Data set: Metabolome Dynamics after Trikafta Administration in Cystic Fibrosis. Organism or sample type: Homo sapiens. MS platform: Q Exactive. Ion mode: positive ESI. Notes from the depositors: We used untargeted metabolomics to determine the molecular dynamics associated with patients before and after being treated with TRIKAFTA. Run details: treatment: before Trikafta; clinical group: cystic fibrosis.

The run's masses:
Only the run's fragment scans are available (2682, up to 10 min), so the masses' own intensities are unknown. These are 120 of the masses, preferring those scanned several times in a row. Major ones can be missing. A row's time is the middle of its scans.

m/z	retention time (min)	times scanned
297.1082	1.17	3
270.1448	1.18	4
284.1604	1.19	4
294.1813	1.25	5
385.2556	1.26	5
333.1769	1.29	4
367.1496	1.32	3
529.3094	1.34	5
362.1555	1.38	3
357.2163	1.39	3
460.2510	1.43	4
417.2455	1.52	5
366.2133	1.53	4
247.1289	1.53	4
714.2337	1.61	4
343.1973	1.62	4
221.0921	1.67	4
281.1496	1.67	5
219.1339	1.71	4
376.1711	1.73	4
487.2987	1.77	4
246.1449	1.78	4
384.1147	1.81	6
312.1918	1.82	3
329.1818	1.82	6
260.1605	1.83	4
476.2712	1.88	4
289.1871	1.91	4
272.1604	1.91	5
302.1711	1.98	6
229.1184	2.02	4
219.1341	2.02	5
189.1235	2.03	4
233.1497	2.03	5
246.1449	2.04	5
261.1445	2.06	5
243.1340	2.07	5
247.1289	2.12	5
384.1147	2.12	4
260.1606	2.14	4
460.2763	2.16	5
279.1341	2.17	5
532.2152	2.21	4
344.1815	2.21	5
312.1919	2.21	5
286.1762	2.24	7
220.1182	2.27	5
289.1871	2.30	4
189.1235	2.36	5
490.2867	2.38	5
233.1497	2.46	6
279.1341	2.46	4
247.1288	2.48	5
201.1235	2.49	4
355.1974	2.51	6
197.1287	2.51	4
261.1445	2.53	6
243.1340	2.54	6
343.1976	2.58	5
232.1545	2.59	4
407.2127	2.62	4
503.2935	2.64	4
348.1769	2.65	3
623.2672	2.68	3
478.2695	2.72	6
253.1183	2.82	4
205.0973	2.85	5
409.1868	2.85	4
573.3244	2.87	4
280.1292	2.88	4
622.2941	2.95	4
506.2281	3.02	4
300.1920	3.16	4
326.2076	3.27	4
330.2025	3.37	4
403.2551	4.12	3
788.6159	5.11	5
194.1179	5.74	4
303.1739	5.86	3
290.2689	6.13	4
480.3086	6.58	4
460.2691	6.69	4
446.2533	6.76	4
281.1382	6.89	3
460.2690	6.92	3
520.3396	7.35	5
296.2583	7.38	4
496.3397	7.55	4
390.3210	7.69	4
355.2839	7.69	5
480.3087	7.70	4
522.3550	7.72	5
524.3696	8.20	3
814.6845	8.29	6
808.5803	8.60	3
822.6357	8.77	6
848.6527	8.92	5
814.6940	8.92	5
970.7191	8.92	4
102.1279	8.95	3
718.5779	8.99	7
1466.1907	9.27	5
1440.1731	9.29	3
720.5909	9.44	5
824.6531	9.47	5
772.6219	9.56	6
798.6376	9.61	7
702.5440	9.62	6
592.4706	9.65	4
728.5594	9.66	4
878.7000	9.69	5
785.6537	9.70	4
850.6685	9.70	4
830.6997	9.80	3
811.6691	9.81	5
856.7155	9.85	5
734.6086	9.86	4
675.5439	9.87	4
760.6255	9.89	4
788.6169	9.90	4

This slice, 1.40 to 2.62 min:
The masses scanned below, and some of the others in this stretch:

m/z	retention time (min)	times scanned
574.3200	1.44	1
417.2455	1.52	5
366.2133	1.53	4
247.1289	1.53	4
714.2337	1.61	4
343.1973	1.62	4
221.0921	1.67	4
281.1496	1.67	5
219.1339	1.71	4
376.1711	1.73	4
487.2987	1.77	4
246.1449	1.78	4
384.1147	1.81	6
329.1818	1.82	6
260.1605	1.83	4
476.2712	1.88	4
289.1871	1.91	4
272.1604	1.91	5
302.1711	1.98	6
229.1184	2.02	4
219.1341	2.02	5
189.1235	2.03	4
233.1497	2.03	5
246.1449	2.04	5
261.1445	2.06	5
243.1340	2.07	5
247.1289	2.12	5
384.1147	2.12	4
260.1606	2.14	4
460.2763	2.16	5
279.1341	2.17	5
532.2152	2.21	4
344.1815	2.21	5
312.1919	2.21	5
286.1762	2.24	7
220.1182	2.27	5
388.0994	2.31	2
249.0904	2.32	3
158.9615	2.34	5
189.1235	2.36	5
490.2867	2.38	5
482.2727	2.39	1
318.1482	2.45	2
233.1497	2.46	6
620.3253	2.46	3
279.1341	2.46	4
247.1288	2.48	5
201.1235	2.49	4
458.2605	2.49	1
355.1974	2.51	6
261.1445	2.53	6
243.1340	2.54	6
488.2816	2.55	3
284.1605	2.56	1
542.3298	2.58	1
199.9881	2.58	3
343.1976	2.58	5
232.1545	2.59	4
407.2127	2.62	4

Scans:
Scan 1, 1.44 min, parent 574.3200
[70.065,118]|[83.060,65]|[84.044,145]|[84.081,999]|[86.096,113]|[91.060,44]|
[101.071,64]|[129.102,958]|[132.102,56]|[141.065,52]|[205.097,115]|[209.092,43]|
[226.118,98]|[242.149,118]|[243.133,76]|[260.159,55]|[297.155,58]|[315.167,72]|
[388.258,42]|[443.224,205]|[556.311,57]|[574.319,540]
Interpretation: Ion formula probably C24H44N7O9+. Estimated probability 0.55.
Fragment ions:
  m/z 574.319 C24H44N7O9+ precursor
  m/z 556.311 C24H42N7O8+
  m/z 443.224 C18H31N6O7+
  m/z 388.258 C22H34N3O3+
  m/z 315.167 C13H23N4O5+
  m/z 226.118 C10H16N3O3+
  m/z 209.092 C10H13N2O3+
  m/z 205.097 C11H13N2O2+
  m/z 141.065 C6H9N2O2+
  m/z 132.102 C6H14NO2+
  m/z 129.102 C6H13N2O+
  m/z 101.071 C4H9N2O+
  m/z 86.096 C5H12N+
  m/z 84.081 C5H10N+
  m/z 84.044 C4H6NO+
  m/z 83.060 C4H7N2+
  m/z 70.065 C4H8N+

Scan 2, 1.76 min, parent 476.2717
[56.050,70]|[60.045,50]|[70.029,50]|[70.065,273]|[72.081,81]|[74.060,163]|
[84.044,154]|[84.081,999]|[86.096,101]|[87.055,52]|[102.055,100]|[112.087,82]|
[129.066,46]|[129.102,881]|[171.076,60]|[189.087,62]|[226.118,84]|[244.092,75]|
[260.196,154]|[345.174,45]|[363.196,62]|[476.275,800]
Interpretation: Low-mass fragments fit 171.076 C7H11N2O3+, 129.102 C6H13N2O+, 112.087 C5H10N3+, 102.055 C4H8NO2+, 87.055 C3H7N2O+, 86.096 C5H12N+, 84.081 C5H10N+, 84.044 C4H6NO+, 74.060 C3H8NO+, 72.081 C4H10N+, 70.065 C4H8N+, 70.029 C3H4NO+, 60.045 C2H6NO+, 56.050 C3H6N+. Possible markers: 84.081 (lysine or pipecolate immonium), 84.044 (glutamate or glutamine fragment), 70.065 (proline immonium). Candidate ion formulas, none certain: C20H38N5O8+, score 0.39.

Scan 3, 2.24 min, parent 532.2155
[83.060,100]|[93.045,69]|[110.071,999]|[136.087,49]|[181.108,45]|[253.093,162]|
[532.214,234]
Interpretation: Likely formula C23H29N7O8 ([M+H]+, ion C23H30N7O8+). Estimated probability 1.00. Likely class: Polypeptides.
Fragment ions:
  m/z 532.214 C23H30N7O8+ precursor
  m/z 136.087 C7H10N3+
  m/z 110.071 C5H8N3+
  m/z 93.045 C5H5N2+
  m/z 83.060 C4H7N2+
Structure candidates for C23H29N7O8 [M+H]+, most likely first:
  NC(=O)CC(NC(=O)C(CC(=O)O)NC(=O)C(N)Cc1cnc[nH]1)C(=O)NC(Cc1ccccc1)C(=O)O (in silico): 0.17
  not listed: 0.83

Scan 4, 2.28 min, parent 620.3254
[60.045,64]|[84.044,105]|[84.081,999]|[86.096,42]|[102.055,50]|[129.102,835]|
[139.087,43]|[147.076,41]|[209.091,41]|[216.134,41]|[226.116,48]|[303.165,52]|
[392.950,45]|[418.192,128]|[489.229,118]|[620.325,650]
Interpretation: Likely formula C25H45N7O11 ([M+H]+, ion C25H46N7O11+). Estimated probability 0.99. Likely class: Polypeptides.
Fragment ions:
  m/z 620.325 C25H46N7O11+ precursor
  m/z 489.229 C19H33N6O9+
  m/z 418.192 C16H28N5O8+
  m/z 216.134 C9H18N3O3+
  m/z 209.091 C10H13N2O3+
  m/z 147.076 C5H11N2O3+
  m/z 139.087 C7H11N2O+
  m/z 129.102 C6H13N2O+
  m/z 102.055 C4H8NO2+
  m/z 86.096 C5H12N+
  m/z 84.081 C5H10N+
  m/z 84.044 C4H6NO+
  m/z 60.045 C2H6NO+

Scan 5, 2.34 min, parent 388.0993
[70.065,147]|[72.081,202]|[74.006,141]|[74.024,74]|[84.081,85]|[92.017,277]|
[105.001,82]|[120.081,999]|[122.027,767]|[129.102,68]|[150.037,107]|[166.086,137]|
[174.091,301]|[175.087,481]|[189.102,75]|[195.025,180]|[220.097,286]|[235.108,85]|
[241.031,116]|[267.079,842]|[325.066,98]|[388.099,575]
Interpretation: Likely formula C15H21N3O5S2 ([M+H]+, ion C15H22N3O5S2+). Estimated probability 0.99. Likely class: Carboxylic acids and derivatives.
Fragment ions:
  m/z 388.099 C15H22N3O5S2+ precursor
  m/z 325.066 C14H17N2O3S2+
  m/z 267.079 C12H15N2O3S+
  m/z 235.108 C12H15N2O3+
  m/z 220.097 C12H14NO3+
  m/z 195.025 C5H11N2O2S2+
  m/z 189.102 C11H13N2O+
  m/z 175.087 C10H11N2O+
  m/z 174.091 C11H12NO+
  m/z 166.086 C9H12NO2+
  m/z 150.037 C8H8NS+
  m/z 129.102 C6H13N2O+
  m/z 122.027 C3H8NO2S+
  m/z 120.081 C8H10N+
  m/z 105.001 C3H5O2S+
  m/z 92.017 C2H6NOS+
  m/z 84.081 C5H10N+
  m/z 74.024 C2H4NO2+
  m/z 74.006 C2H4NS+
  m/z 72.081 C4H10N+
  m/z 70.065 C4H8N+
Structure candidates for C15H21N3O5S2 [M+H]+, most likely first:
  NC(CSSCC(N)C(=O)NC(Cc1ccccc1)C(=O)O)C(=O)O (in silico): 0.19
  not listed: 0.81

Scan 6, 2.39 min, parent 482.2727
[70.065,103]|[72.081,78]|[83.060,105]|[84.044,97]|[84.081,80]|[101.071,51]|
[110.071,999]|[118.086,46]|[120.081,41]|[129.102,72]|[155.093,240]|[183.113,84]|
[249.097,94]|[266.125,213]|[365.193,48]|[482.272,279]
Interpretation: Likely formula C21H35N7O6 ([M+H]+, ion C21H36N7O6+). Estimated probability 0.98. Likely class: Polypeptides.
Fragment ions:
  m/z 482.272 C21H36N7O6+ precursor
  m/z 365.193 C16H25N6O4+
  m/z 266.125 C11H16N5O3+
  m/z 249.097 C11H13N4O3+
  m/z 183.113 C9H15N2O2+
  m/z 155.093 C6H11N4O+
  m/z 129.102 C6H13N2O+
  m/z 120.081 C8H10N+
  m/z 118.086 C5H12NO2+
  m/z 110.071 C5H8N3+
  m/z 101.071 C4H9N2O+
  m/z 84.081 C5H10N+
  m/z 84.044 C4H6NO+
  m/z 83.060 C4H7N2+
  m/z 72.081 C4H10N+
  m/z 70.065 C4H8N+
Structure candidates for C21H35N7O6 [M+H]+, most likely first:
  CC(C)C(NC(=O)C(NC(=O)C(CCC(N)=O)NC(=O)C(N)Cc1cnc[nH]1)C(C)C)C(=O)O (in silico): 0.22
  not listed: 0.78

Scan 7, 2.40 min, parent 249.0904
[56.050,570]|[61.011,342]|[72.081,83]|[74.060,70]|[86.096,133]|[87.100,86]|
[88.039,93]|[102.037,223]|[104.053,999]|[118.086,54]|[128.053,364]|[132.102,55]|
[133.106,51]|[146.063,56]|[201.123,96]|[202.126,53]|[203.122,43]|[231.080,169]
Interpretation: Likely formula C9H16N2O4S ([M+H]+, ion C9H17N2O4S+). Estimated probability 0.95. Likely class: Carboxylic acids and derivatives.
Fragment ions:
  m/z 231.080 C9H15N2O3S+
  m/z 201.123 C9H17N2O3+
  m/z 146.063 C6H12NOS+
  m/z 132.102 C6H14NO2+
  m/z 128.053 C6H10NS+
  m/z 118.086 C5H12NO2+
  m/z 104.053 C4H10NS+
  m/z 102.037 C4H8NS+
  m/z 88.039 C3H6NO2+
  m/z 86.096 C5H12N+
  m/z 74.060 C3H8NO+
  m/z 72.081 C4H10N+
  m/z 61.011 C2H5S+
  m/z 56.050 C3H6N+

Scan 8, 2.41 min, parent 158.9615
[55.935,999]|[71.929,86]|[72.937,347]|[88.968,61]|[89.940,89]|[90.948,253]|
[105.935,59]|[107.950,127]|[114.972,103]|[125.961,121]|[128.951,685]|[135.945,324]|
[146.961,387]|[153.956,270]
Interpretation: Reads as salt cluster ion. Estimated probability 0.80.

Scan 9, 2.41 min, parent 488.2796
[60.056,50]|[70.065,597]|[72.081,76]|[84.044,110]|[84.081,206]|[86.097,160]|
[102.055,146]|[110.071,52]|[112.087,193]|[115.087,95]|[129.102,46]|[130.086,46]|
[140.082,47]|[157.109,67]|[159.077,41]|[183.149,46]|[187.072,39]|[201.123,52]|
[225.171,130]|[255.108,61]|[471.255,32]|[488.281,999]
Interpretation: Ion formula probably C20H38N7O7+. A better scan would help confirm this. Estimated probability 0.66.
Fragment ions:
  m/z 488.281 C20H38N7O7+ precursor
  m/z 471.255 C20H35N6O7+
  m/z 255.108 C10H15N4O4+
  m/z 225.171 C11H21N4O+
  m/z 201.123 C9H17N2O3+
  m/z 183.149 C10H19N2O+
  m/z 159.077 C6H11N2O3+
  m/z 157.109 C6H13N4O+
  m/z 140.082 C6H10N3O+
  m/z 130.086 C6H12NO2+
  m/z 129.102 C6H13N2O+
  m/z 115.087 C5H11N2O+
  m/z 112.087 C5H10N3+
  m/z 110.071 C5H8N3+
  m/z 102.055 C4H8NO2+
  m/z 86.097 C5H12N+
  m/z 84.081 C5H10N+
  m/z 84.044 C4H6NO+
  m/z 72.081 C4H10N+
  m/z 70.065 C4H8N+

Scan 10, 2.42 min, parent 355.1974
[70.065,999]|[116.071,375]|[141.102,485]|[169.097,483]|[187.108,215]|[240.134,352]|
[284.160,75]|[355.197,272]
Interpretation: Likely CC(N)C(=O)N1CCCC1C(=O)NC(C)C(=O)N1CCCC1C(=O)O or a close isomer (C16H26N4O5, [M+H]+). Estimated probability 0.78. Likely class: Polypeptides.
Fragment ions:
  m/z 355.197 C16H27N4O5+ precursor
  m/z 284.160 C13H22N3O4+
  m/z 240.134 C11H18N3O3+
  m/z 187.108 C8H15N2O3+
  m/z 169.097 C8H13N2O2+
  m/z 141.102 C7H13N2O+
  m/z 116.071 C5H10NO2+
  m/z 70.065 C4H8N+

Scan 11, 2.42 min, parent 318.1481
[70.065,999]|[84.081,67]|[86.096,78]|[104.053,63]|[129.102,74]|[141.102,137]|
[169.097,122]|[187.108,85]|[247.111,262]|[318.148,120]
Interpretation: Likely formula C13H23N3O4S ([M+H]+, ion C13H24N3O4S+). Estimated probability 1.00. Likely class: Carboxylic acids and derivatives.
Fragment ions:
  m/z 318.148 C13H24N3O4S+ precursor
  m/z 247.111 C10H19N2O3S+
  m/z 187.108 C8H15N2O3+
  m/z 169.097 C8H13N2O2+
  m/z 141.102 C7H13N2O+
  m/z 129.102 C6H13N2O+
  m/z 104.053 C4H10NS+
  m/z 86.096 C5H12N+
  m/z 84.081 C5H10N+
  m/z 70.065 C4H8N+
Structure candidates for C13H23N3O4S [M+H]+, most likely first:
  Ala-Pro-Met, CSCCC(NC(=O)C1CCCN1C(=O)C(C)N)C(=O)O: 0.45
  not listed: 0.55

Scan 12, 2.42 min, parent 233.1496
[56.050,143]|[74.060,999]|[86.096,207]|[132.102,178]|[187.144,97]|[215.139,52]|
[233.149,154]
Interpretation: Likely formula C10H20N2O4 ([M+H]+, ion C10H21N2O4+). Estimated probability 0.99. Likely class: Carboxylic acids and derivatives.
Fragment ions:
  m/z 233.149 C10H21N2O4+ precursor
  m/z 215.139 C10H19N2O3+
  m/z 187.144 C9H19N2O2+
  m/z 132.102 C6H14NO2+
  m/z 86.096 C5H12N+
  m/z 74.060 C3H8NO+
  m/z 56.050 C3H6N+

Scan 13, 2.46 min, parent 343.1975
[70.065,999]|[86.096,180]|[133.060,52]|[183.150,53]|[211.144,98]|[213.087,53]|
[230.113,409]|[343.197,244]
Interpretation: Likely formula C15H26N4O5 ([M+H]+, ion C15H27N4O5+). Estimated probability 1.00.
Fragment ions:
  m/z 343.197 C15H27N4O5+ precursor
  m/z 230.113 C9H16N3O4+
  m/z 213.087 C9H13N2O4+
  m/z 211.144 C11H19N2O2+
  m/z 183.150 C10H19N2O+
  m/z 133.060 C4H9N2O3+
  m/z 86.096 C5H12N+
  m/z 70.065 C4H8N+
Structure candidates for C15H26N4O5 [M+H]+, most likely first:
  Leu-Pro-Asn, CC(C)CC(N)C(=O)N1CCCC1C(=O)NC(CC(N)=O)C(=O)O: 0.07
  Ile-Pro-Asn, CCC(C)C(N)C(=O)N1CCCC1C(=O)NC(CC(N)=O)C(=O)O: 0.04
  not listed: 0.89

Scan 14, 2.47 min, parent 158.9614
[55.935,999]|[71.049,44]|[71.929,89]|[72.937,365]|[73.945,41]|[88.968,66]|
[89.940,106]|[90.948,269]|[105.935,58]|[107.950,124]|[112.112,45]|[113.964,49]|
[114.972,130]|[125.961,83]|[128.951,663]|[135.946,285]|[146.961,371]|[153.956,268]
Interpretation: Reads as salt cluster ion. Estimated probability 0.80.

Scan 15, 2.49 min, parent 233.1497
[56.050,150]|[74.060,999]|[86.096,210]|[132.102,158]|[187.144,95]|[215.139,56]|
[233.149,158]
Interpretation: Likely formula C10H20N2O4 ([M+H]+, ion C10H21N2O4+). Estimated probability 0.99. Likely class: Carboxylic acids and derivatives.
Fragment ions:
  m/z 233.149 C10H21N2O4+ precursor
  m/z 215.139 C10H19N2O3+
  m/z 187.144 C9H19N2O2+
  m/z 132.102 C6H14NO2+
  m/z 86.096 C5H12N+
  m/z 74.060 C3H8NO+
  m/z 56.050 C3H6N+

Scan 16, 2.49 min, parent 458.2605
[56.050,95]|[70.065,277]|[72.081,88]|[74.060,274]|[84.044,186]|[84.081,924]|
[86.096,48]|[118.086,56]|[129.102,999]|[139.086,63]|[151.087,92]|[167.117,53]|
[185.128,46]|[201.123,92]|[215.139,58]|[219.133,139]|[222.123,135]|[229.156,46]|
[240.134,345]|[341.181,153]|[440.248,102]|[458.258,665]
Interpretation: Ion formula C20H36N5O7+; adduct and structure open. Estimated probability 1.00. Likely class: Polypeptides.
Fragment ions:
  m/z 458.258 C20H36N5O7+ precursor
  m/z 440.248 C20H34N5O6+
  m/z 341.181 C15H25N4O5+
  m/z 240.134 C11H18N3O3+
  m/z 222.123 C11H16N3O2+
  m/z 219.133 C9H19N2O4+
  m/z 215.139 C10H19N2O3+
  m/z 201.123 C9H17N2O3+
  m/z 185.128 C9H17N2O2+
  m/z 167.117 C9H15N2O+
  m/z 151.087 C8H11N2O+
  m/z 139.086 C7H11N2O+
  m/z 129.102 C6H13N2O+
  m/z 118.086 C5H12NO2+
  m/z 86.096 C5H12N+
  m/z 84.081 C5H10N+
  m/z 84.044 C4H6NO+
  m/z 74.060 C3H8NO+
  m/z 72.081 C4H10N+
  m/z 70.065 C4H8N+
  m/z 56.050 C3H6N+

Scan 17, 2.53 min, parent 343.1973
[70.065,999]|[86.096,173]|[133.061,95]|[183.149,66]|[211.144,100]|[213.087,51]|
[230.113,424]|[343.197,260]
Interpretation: Likely formula C15H26N4O5 ([M+H]+, ion C15H27N4O5+). Estimated probability 1.00.
Fragment ions:
  m/z 343.197 C15H27N4O5+ precursor
  m/z 230.113 C9H16N3O4+
  m/z 213.087 C9H13N2O4+
  m/z 211.144 C11H19N2O2+
  m/z 183.149 C10H19N2O+
  m/z 133.061 C4H9N2O3+
  m/z 86.096 C5H12N+
  m/z 70.065 C4H8N+
Structure candidates for C15H26N4O5 [M+H]+, most likely first:
  Leu-Pro-Asn, CC(C)CC(N)C(=O)N1CCCC1C(=O)NC(CC(N)=O)C(=O)O: 0.07
  Ile-Pro-Asn, CCC(C)C(N)C(=O)N1CCCC1C(=O)NC(CC(N)=O)C(=O)O: 0.04
  not listed: 0.89

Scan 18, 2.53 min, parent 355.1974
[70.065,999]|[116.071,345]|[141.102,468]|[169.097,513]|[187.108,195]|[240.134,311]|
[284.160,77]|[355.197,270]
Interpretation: Likely CC(N)C(=O)N1CCCC1C(=O)NC(C)C(=O)N1CCCC1C(=O)O or a close isomer (C16H26N4O5, [M+H]+). Estimated probability 0.78.
Fragment ions:
  m/z 355.197 C16H27N4O5+ precursor
  m/z 284.160 C13H22N3O4+
  m/z 240.134 C11H18N3O3+
  m/z 187.108 C8H15N2O3+
  m/z 169.097 C8H13N2O2+
  m/z 141.102 C7H13N2O+
  m/z 116.071 C5H10NO2+
  m/z 70.065 C4H8N+

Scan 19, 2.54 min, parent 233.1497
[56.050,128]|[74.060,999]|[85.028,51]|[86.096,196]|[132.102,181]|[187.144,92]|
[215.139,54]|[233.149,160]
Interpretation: Likely formula C10H20N2O4 ([M+H]+, ion C10H21N2O4+). Estimated probability 0.99. Likely class: Carboxylic acids and derivatives.
Fragment ions:
  m/z 233.149 C10H21N2O4+ precursor
  m/z 215.139 C10H19N2O3+
  m/z 187.144 C9H19N2O2+
  m/z 132.102 C6H14NO2+
  m/z 86.096 C5H12N+
  m/z 85.028 C4H5O2+
  m/z 74.060 C3H8NO+
  m/z 56.050 C3H6N+

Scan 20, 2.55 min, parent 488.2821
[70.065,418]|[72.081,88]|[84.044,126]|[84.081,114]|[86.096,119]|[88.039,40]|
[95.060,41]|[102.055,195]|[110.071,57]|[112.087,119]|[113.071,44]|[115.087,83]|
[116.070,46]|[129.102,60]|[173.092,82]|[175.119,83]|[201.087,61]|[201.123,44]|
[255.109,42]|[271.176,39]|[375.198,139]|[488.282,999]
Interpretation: Likely formula C20H37N7O7 ([M+H]+, ion C20H38N7O7+). Estimated probability 0.74.
Fragment ions:
  m/z 488.282 C20H38N7O7+ precursor
  m/z 375.198 C14H27N6O6+
  m/z 271.176 C12H23N4O3+
  m/z 255.109 C10H15N4O4+
  m/z 201.123 C9H17N2O3+
  m/z 201.087 C8H13N2O4+
  m/z 175.119 C6H15N4O2+
  m/z 173.092 C7H13N2O3+
  m/z 129.102 C6H13N2O+
  m/z 116.070 C5H10NO2+
  m/z 115.087 C5H11N2O+
  m/z 113.071 C5H9N2O+
  m/z 112.087 C5H10N3+
  m/z 110.071 C5H8N3+
  m/z 102.055 C4H8NO2+
  m/z 95.060 C5H7N2+
  m/z 88.039 C3H6NO2+
  m/z 86.096 C5H12N+
  m/z 84.081 C5H10N+
  m/z 84.044 C4H6NO+
  m/z 72.081 C4H10N+
  m/z 70.065 C4H8N+

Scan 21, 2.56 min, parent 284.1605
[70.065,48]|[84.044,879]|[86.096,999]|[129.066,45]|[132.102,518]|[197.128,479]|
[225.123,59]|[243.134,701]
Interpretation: Ion formula probably C13H22N3O4+. Another ion of the same compound would help confirm this. Estimated probability 0.83.
Fragment ions:
  m/z 243.134 C11H19N2O4+
  m/z 225.123 C11H17N2O3+
  m/z 197.128 C10H17N2O2+
  m/z 132.102 C6H14NO2+
  m/z 129.066 C5H9N2O2+
  m/z 86.096 C5H12N+
  m/z 84.044 C4H6NO+
  m/z 70.065 C4H8N+

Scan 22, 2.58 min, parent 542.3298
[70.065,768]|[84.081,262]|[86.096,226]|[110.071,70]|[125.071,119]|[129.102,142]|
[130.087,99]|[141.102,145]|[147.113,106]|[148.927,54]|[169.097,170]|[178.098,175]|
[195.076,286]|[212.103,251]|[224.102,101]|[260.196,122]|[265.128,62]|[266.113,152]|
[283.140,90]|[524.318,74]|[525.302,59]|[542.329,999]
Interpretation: Likely formula C24H43N7O7 ([M+H]+, ion C24H44N7O7+). Estimated probability 0.99. Likely class: Polypeptides.
Fragment ions:
  m/z 542.329 C24H44N7O7+ precursor
  m/z 525.302 C24H41N6O7+
  m/z 524.318 C24H42N7O6+
  m/z 283.140 C12H19N4O4+
  m/z 266.113 C12H16N3O4+
  m/z 260.196 C12H26N3O3+
  m/z 224.102 C10H14N3O3+
  m/z 212.103 C9H14N3O3+
  m/z 195.076 C9H11N2O3+
  m/z 178.098 C9H12N3O+
  m/z 169.097 C8H13N2O2+
  m/z 147.113 C6H15N2O2+
  m/z 141.102 C7H13N2O+
  m/z 130.087 C6H12NO2+
  m/z 129.102 C6H13N2O+
  m/z 125.071 C6H9N2O+
  m/z 110.071 C5H8N3+
  m/z 86.096 C5H12N+
  m/z 84.081 C5H10N+
  m/z 70.065 C4H8N+

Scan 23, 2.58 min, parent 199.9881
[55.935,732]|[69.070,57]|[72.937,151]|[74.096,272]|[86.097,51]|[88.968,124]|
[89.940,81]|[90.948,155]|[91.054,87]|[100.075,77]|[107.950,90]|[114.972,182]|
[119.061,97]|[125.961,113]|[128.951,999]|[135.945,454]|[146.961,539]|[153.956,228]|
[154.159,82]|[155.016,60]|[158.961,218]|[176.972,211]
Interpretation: Reads as inorganic or metal-containing ion. Estimated probability 0.80.

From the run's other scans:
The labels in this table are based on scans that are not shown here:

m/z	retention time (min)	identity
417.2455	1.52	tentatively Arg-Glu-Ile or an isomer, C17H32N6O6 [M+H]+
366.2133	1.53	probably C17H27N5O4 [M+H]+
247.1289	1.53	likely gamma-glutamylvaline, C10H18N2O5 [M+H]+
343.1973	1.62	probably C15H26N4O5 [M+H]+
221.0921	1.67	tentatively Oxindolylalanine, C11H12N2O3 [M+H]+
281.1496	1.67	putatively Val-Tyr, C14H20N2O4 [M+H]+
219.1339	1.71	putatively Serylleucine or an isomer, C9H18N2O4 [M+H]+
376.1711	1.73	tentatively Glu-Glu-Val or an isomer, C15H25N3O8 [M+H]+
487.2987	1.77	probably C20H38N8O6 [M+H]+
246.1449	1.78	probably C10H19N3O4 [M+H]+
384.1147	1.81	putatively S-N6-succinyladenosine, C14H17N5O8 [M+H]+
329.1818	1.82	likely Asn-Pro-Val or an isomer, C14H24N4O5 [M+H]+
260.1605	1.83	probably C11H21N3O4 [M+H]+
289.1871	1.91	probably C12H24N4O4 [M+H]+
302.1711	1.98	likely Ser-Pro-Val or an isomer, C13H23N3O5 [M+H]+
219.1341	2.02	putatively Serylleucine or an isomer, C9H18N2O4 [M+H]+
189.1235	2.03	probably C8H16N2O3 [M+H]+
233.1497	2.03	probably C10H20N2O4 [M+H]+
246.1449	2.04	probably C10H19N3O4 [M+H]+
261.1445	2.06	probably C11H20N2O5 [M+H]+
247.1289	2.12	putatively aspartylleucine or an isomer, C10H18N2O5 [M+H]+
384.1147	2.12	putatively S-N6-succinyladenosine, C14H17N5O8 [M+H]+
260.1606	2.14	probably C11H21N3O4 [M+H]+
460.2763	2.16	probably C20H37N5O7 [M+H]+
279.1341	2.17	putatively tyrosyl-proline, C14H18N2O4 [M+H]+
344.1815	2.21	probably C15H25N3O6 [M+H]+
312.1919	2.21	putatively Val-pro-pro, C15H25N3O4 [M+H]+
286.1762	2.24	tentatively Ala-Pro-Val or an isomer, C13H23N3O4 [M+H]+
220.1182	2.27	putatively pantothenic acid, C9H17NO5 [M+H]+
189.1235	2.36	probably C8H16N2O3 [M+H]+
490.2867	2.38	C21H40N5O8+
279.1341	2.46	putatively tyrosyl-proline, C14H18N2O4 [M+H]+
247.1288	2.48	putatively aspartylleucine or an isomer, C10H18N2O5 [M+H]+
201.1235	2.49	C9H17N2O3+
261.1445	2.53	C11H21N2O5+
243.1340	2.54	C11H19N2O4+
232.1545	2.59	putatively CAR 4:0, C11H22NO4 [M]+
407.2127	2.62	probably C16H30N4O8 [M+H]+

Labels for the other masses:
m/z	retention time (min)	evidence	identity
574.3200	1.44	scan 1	tentatively C24H44N7O9+
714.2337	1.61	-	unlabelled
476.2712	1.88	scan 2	unlabelled
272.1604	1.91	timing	probably [M+H-NH3]+ of the molecule that gives 289.1871 (C12H24N4O4)
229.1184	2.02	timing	probably [M+H-NH3]+ of the molecule that gives 246.1449 (C10H19N3O4)
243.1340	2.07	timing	probably [M+H-NH3]+ of the molecule that gives 260.1606 (C11H21N3O4)
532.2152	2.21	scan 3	probably C23H29N7O8 [M+H]+
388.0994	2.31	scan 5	probably C15H21N3O5S2 [M+H]+
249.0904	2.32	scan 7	probably C9H16N2O4S [M+H]+
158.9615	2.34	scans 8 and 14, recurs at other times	probably a salt cluster ion (perhaps background, or a peak's tail)
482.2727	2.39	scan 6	probably C21H35N7O6 [M+H]+
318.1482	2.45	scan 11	probably C13H23N3O4S [M+H]+
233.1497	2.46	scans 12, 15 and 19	probably C10H20N2O4 [M+H]+
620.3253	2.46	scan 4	probably C25H45N7O11 [M+H]+
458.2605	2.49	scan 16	C20H36N5O7+
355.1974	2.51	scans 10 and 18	likely CC(N)C(=O)N1CCCC1C(=O)NC(C)C(=O)N1CCCC1C(=O)O or an isomer, C16H26N4O5 [M+H]+
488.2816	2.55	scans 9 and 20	probably C20H37N7O7 [M+H]+
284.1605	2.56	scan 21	tentatively C13H22N3O4+
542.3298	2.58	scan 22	probably C24H43N7O7 [M+H]+
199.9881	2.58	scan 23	probably an inorganic or metal-containing ion
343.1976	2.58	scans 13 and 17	probably C15H26N4O5 [M+H]+

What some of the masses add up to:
- At 1.91 min, 2 masses probably come from one molecule, C12H24N4O4: 289.1871 [M+H]+ and 272.1604 [M+H-NH3]+.
- At 2.04 min, 2 masses probably come from one molecule, C10H19N3O4: 246.1449 [M+H]+ and 229.1184 [M+H-NH3]+.
- At 2.14 min, 2 masses probably come from one molecule, C11H21N3O4: 260.1606 [M+H]+ and 243.1340 [M+H-NH3]+.